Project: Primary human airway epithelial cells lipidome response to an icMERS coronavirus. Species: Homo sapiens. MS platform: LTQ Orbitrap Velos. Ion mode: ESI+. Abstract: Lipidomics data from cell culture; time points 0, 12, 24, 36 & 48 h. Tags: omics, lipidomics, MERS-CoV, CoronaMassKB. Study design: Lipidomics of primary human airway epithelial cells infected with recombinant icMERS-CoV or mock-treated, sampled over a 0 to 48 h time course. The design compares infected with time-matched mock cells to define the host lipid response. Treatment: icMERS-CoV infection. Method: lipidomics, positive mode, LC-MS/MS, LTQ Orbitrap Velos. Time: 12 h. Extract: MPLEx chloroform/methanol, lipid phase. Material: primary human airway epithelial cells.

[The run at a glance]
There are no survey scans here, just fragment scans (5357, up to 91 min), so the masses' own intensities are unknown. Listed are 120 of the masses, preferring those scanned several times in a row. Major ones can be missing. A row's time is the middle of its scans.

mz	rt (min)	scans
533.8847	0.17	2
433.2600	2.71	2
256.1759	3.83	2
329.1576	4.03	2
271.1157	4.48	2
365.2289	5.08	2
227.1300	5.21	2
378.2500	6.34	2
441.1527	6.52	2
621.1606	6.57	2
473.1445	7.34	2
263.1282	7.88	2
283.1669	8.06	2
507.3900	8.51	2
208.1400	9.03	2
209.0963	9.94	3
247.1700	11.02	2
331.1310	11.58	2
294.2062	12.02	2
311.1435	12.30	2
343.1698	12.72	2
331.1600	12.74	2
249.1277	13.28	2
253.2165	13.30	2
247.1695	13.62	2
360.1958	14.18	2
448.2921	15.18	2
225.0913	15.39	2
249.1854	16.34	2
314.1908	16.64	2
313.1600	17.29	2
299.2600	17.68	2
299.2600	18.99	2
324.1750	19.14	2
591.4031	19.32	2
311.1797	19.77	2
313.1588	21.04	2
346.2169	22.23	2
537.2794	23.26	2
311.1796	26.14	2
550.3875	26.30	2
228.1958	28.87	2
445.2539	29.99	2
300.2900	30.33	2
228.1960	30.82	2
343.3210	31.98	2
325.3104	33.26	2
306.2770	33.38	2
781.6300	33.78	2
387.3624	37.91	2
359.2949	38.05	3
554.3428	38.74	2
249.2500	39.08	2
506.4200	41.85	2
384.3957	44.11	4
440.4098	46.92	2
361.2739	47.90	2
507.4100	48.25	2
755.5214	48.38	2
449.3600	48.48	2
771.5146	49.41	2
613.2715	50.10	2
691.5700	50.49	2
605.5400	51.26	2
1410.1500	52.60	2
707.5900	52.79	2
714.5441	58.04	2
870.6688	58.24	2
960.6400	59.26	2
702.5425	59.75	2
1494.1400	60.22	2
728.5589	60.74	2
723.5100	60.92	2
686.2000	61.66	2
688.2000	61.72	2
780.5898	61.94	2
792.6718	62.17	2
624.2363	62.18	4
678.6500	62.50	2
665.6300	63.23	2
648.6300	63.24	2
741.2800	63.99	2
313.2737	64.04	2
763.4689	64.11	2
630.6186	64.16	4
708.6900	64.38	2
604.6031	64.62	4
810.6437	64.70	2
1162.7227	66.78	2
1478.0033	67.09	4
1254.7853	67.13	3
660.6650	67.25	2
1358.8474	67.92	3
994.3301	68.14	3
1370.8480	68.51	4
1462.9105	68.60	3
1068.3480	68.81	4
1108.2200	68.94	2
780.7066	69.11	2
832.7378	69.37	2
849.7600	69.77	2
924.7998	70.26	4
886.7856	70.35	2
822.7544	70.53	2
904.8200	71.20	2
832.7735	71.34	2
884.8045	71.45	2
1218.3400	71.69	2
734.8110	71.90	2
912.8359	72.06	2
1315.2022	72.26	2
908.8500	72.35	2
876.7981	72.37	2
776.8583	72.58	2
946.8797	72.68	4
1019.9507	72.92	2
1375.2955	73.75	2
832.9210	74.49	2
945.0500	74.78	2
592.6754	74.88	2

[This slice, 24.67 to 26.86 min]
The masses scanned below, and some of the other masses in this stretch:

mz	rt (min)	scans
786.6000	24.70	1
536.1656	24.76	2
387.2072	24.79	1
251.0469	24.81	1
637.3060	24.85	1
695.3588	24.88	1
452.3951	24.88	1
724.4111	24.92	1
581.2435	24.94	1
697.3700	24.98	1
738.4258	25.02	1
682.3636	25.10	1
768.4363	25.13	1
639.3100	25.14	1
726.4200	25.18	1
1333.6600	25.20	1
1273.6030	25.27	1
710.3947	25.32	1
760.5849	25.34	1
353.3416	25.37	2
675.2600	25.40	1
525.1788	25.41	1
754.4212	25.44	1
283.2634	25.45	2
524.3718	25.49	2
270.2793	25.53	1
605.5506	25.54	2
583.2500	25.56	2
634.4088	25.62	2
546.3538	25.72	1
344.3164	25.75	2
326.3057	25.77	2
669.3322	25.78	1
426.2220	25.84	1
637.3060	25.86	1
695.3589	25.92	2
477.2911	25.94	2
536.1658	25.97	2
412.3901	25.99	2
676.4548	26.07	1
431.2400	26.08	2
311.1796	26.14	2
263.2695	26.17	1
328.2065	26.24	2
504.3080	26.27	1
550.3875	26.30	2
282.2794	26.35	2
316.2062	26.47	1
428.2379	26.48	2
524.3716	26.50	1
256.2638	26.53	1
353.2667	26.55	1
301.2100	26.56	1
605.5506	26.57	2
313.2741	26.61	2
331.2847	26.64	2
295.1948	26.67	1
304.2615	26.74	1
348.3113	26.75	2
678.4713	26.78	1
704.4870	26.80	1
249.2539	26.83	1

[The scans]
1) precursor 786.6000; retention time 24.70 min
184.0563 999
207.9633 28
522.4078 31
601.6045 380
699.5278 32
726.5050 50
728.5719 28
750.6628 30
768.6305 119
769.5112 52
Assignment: Best ion formula, uncertain: C44H85NO8P+.

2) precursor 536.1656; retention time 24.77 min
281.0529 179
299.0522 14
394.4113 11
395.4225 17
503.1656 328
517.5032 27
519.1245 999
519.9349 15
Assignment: Reads as siloxane background ion. A better scan would help confirm this. Confidence 0.93.

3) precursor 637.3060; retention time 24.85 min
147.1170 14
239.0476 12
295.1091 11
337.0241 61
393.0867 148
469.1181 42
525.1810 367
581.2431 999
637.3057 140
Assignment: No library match. Ranked ion formulas (unconfirmed): C29H49O15+, score 0.84. If right, neutral C29H48O15, [M+H]+. Assuming C29H49O15+: fragments: 581.2431 C25H41O15+, 525.1810 C21H33O15+, 469.1181 C17H25O15+, 393.0867 C11H21O15+. Precursor loses C4H8 to 581.2431.

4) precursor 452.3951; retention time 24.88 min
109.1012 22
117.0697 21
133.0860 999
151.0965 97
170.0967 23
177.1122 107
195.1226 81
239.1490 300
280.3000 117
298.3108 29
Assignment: [M+NH4]+ of C24H50O6; a weak lead is CCCCCCCCCCCCCCOCCOCCOCCOCCOCCO or something close to it. Confidence 0.55. Likely class: Organooxygen compounds.
Peak assignments:
239.1490 C10H23O6+
195.1226 C8H19O5+
151.0965 C6H15O4+

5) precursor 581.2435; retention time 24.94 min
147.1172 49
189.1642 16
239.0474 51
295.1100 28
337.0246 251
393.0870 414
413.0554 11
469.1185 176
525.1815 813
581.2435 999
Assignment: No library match. Formula: undetermined. Precursor loses C4H8 to 525.1815. Small ions: 147.1172 C11H15+.

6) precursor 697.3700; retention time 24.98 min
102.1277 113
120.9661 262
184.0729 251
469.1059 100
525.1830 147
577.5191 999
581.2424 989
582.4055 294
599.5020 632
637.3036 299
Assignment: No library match. Formula: undetermined. Small ions: 102.1277 C6H16N+.

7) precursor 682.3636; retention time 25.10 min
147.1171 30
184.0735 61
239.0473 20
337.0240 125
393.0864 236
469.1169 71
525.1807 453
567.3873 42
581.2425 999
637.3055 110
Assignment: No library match. Ranked ion formulas (unconfirmed): C35H58NO8P2+, score 0.29. Precursor loses C2H7N to 637.3055.

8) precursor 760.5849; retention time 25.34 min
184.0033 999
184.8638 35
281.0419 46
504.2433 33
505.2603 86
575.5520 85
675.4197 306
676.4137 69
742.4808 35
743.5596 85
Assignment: Best ion formula, uncertain: C42H83NO8P+.

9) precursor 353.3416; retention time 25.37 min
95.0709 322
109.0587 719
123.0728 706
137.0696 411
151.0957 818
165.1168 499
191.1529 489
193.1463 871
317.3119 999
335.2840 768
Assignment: The ion is C23H45O2+. A better scan would help confirm this. Some main peaks are unassigned, so the spectrum may be mixed.

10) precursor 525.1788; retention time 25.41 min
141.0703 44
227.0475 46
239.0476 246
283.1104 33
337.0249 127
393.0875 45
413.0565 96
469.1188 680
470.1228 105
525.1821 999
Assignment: Likely formula C25H34O8P2 ([M+H]+, ion C25H35O8P2+). Confidence 0.75.
Peak assignments:
525.1821 C25H35O8P2+ (precursor)
469.1188 C21H27O8P2+ (C4H8 lost)
413.0565 C17H19O8P2+ (C8H16 lost)
337.0249 C11H15O8P2+ (C14H20 lost)
283.1104 C14H20O4P+
239.0476 C11H12O4P+
227.0475 C10H12O4P+
141.0703 C11H9+
Candidates for C25H34O8P2 [M+H]+, with the chance of each:
0.12 CC(C)(C)c1ccc(OP2(=O)OCC3(CO2)COP(=O)(Oc2ccc(C(C)(C)C)cc2)OC3)cc1 (in silico)
0.05 CC(C)(C)c1ccccc1OP1(=O)OCC2(CO1)COP(=O)(Oc1ccccc1C(C)(C)C)OC2 (in silico)
0.83 other

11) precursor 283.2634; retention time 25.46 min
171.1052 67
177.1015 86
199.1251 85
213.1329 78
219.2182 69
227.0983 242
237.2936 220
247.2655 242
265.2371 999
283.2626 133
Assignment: Best ion formula, uncertain: C18H35O2+. Some main peaks are unassigned, so the spectrum may be mixed.

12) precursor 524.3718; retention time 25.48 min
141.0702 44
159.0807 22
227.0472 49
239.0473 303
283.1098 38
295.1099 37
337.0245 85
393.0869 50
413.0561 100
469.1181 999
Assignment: The ion is C26H55NO7P+. Some main peaks are unassigned, so the spectrum may be mixed.

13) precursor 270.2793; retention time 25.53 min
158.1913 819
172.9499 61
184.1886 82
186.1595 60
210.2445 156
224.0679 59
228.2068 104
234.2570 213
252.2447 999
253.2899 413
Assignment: Best ion formula, uncertain: C17H36NO+. Confidence 0.86.
Peak assignments:
158.1913 C10H24N+ (C7H12O lost)

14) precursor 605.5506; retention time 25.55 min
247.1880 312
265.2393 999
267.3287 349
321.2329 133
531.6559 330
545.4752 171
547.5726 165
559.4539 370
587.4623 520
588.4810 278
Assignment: The ion is C39H73O4+. A better scan would help confirm this.

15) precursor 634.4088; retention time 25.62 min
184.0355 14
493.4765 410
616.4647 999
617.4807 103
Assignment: Best ion formula, uncertain: C32H61NO9P+. A better scan would help confirm this. Some main peaks are unassigned, so the spectrum may be mixed.

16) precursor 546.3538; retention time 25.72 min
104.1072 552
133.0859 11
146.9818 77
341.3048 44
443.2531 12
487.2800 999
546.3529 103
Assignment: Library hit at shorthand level: LPC 18:0 | C26H54NO7P | [M+Na]+. The spectrum gives chain length, not branching or attachment site.
Peak assignments:
546.3529 C26H54NNaO7P+ (precursor)
487.2800 C23H45NaO7P+ (C3H9N lost)
443.2531 C21H41NaO6P+ (C5H13NO lost)
341.3048 C21H41O3+
146.9818 C2H5NaO4P+
104.1072 C5H14NO+

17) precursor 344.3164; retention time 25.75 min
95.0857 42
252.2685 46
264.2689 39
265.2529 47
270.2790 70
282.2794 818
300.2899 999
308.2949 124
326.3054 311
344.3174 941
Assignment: Best ion formula, uncertain: C20H42NO3+. Confidence 0.79.
Peak assignments:
344.3174 C20H42NO3+ (precursor)
326.3054 C20H40NO2+ (H2O lost)
308.2949 C20H38NO+ (2 H2O lost)
300.2899 C18H38NO2+ (C2H4O lost)
282.2794 C18H36NO+ (C2H6O2 lost)
270.2790 C17H36NO+ (C3H6O2 lost)
265.2529 C18H33O+
252.2685 C17H34N+ (C3H8O3 lost)
95.0857 C7H11+

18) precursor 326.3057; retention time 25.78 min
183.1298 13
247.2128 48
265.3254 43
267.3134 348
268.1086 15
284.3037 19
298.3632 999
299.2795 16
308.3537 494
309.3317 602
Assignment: The ion is C20H40NO2+. Some main peaks are unassigned, so the spectrum may be mixed.

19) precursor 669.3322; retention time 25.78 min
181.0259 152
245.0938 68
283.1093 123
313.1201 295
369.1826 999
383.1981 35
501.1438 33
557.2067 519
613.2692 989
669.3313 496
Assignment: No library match. Ranked ion formulas (unconfirmed): C41H46N2NaO5+, score 0.12. Precursor loses C4H8 to 613.2692.

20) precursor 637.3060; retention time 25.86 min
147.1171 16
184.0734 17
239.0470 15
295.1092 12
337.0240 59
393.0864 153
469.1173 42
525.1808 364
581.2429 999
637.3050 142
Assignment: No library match. Ranked ion formulas (unconfirmed): C27H50NaO15+, score 0.36. Precursor loses C4H8 to 581.2429.

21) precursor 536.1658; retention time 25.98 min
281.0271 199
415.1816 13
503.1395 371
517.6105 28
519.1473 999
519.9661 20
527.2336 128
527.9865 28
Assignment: Reads as siloxane background ion. A better scan would help confirm this. Confidence 0.93.

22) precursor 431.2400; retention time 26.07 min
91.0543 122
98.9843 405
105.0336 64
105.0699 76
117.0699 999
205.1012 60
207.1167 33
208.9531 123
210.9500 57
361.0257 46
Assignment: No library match. Ranked ion formulas (unconfirmed): C18H40O9P+, score 0.21. Small ions: 117.0699 C9H9+, 105.0699 C8H9+, 91.0543 C7H7+.

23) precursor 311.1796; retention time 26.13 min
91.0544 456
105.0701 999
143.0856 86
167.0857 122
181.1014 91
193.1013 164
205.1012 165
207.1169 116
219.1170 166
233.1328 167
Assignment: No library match. Ranked ion formulas (unconfirmed): C24H23+, score 0.78; C16H27N2O2S+, score 0.21. Assuming C24H23+: peaks explained: 233.1328 C18H17+, 219.1170 C17H15+, 207.1169 C16H15+, 205.1012 C16H13+, 193.1013 C15H13+, 181.1014 C14H13+, 167.0857 C13H11+, 143.0856 C11H11+, 105.0701 C8H9+, 91.0544 C7H7+. Precursor loses C6H6 to 233.1328.

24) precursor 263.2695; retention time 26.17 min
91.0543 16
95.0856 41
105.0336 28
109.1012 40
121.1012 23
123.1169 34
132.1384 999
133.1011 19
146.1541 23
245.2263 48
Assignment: Best ion formula, uncertain: C14H35N2O2+. Confidence 0.74.
Peak assignments:
132.1384 C7H18NO+ (C7H17NO lost)
109.1012 C8H13+
95.0856 C7H11+

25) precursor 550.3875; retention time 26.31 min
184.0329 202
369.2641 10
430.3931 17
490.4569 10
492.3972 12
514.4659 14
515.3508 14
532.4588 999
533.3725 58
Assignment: The ion is C28H57NO7P+. A better scan would help confirm this. Some main peaks are unassigned, so the spectrum may be mixed.

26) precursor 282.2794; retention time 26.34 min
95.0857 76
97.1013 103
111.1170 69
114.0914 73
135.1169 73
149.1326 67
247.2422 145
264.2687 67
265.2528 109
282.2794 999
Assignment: Likely formula C18H35NO ([M+H]+, ion C18H36NO+). Confidence 0.87.
Peak assignments:
282.2794 C18H36NO+ (precursor)
265.2528 C18H33O+ (NH3 lost)
264.2687 C18H34N+ (H2O lost)
247.2422 C18H31+ (H2O + NH3 lost)
149.1326 C11H17+
135.1169 C10H15+
114.0914 C6H12NO+ (C12H24 lost)
111.1170 C8H15+ (C10H21NO lost)
97.1013 C7H13+ (C11H23NO lost)
95.0857 C7H11+ (C11H25NO lost)

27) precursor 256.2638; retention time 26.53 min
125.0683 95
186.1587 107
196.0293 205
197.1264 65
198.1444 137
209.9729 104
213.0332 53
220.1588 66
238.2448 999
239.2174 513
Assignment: Best ion formula, uncertain: C16H34NO+. A better scan would help confirm this.

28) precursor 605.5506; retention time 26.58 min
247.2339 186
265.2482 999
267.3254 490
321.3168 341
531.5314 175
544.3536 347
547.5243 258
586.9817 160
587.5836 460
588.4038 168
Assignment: Best ion formula, uncertain: C39H73O4+.

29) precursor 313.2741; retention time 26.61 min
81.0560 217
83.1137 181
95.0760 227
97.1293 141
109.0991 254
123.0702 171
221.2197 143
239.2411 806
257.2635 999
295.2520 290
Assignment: The ion is C19H37O3+. A better scan would help confirm this. Some main peaks are unassigned, so the spectrum may be mixed.

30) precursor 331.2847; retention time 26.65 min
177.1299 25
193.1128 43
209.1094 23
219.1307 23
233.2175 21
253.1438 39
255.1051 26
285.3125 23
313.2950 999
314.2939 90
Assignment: Best ion formula, uncertain: C19H39O4+. Another ion of the same compound would help confirm this. Some main peaks are unassigned, so the spectrum may be mixed.

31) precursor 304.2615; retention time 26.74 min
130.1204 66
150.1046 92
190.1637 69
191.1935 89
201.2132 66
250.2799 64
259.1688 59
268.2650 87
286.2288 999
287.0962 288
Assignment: The ion is C18H35NNaO+. Another ion of the same compound would help confirm this.

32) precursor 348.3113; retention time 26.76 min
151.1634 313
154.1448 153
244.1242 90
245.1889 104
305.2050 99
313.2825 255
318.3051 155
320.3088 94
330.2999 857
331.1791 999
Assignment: Best ion formula, uncertain: C19H42NO4+. A better scan would help confirm this.

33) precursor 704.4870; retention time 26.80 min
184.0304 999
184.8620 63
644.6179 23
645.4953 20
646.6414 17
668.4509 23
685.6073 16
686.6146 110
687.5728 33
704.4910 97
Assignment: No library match. Ranked ion formulas (unconfirmed): C37H71NO9P+, score 0.30.

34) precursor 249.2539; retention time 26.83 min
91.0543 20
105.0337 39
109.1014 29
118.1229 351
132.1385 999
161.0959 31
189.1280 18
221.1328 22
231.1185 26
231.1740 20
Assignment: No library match. Formula: undetermined. Small ions: 132.1385 C7H18NO+, 118.1229 C6H16NO+.

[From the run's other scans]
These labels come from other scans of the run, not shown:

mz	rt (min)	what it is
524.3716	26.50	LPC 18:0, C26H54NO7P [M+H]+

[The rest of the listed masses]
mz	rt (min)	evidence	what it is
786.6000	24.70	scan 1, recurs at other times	tentatively C44H85NO8P+ (perhaps background, or a peak's tail)
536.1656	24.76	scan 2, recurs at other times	probably a siloxane background ion (perhaps background, or a peak's tail)
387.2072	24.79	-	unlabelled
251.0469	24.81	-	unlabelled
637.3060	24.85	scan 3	unlabelled
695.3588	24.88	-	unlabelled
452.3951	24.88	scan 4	tentatively CCCCCCCCCCCCCCOCCOCCOCCOCCOCCO or an isomer, C24H50O6 [M+NH4]+, usually a lab contaminant
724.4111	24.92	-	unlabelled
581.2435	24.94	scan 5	unlabelled
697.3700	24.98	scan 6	unlabelled
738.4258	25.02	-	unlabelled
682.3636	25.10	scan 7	unlabelled
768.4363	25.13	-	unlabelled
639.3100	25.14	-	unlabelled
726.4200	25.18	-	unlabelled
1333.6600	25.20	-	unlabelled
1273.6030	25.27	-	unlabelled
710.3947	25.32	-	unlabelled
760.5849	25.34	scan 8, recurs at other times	tentatively C42H83NO8P+ (perhaps background, or a peak's tail)
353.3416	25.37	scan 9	probably C23H45O2+ (the spectrum may be mixed)
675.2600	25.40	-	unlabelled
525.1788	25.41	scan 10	probably C25H34O8P2 [M+H]+
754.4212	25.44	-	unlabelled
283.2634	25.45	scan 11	tentatively C18H35O2+ (the spectrum may be mixed)
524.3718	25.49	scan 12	probably C26H55NO7P+ (the spectrum may be mixed)
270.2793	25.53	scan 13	tentatively C17H36NO+
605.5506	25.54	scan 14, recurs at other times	probably C39H73O4+ (perhaps background, or a peak's tail)
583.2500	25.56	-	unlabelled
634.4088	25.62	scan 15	tentatively C32H61NO9P+ (the spectrum may be mixed)
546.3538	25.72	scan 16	putatively LPC 18:0, C26H54NO7P [M+Na]+
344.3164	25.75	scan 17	tentatively C20H42NO3+
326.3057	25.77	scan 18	probably C20H40NO2+ (the spectrum may be mixed)
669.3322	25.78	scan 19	unlabelled
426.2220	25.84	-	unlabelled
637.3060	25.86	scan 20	unlabelled
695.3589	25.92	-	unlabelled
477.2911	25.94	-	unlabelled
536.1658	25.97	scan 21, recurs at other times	probably a siloxane background ion (perhaps background, or a peak's tail)
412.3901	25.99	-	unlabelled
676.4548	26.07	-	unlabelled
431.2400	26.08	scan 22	unlabelled
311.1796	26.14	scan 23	unlabelled
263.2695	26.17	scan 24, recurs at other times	tentatively C14H35N2O2+ (perhaps background, or a peak's tail)
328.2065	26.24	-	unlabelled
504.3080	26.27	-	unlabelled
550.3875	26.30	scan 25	probably C28H57NO7P+ (the spectrum may be mixed)
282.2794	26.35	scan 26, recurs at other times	probably C18H35NO [M+H]+ (perhaps background, or a peak's tail)
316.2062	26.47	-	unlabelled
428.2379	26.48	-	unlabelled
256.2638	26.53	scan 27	tentatively C16H34NO+
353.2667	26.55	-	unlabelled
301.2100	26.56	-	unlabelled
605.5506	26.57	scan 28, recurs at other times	tentatively C39H73O4+ (perhaps background, or a peak's tail)
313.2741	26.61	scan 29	probably C19H37O3+ (the spectrum may be mixed)
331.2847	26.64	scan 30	tentatively C19H39O4+ (the spectrum may be mixed)
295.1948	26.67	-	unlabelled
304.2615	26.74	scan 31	probably C18H35NNaO+
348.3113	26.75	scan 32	tentatively C19H42NO4+
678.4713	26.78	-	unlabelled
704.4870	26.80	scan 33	unlabelled
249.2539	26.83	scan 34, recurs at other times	unlabelled (perhaps background, or a peak's tail)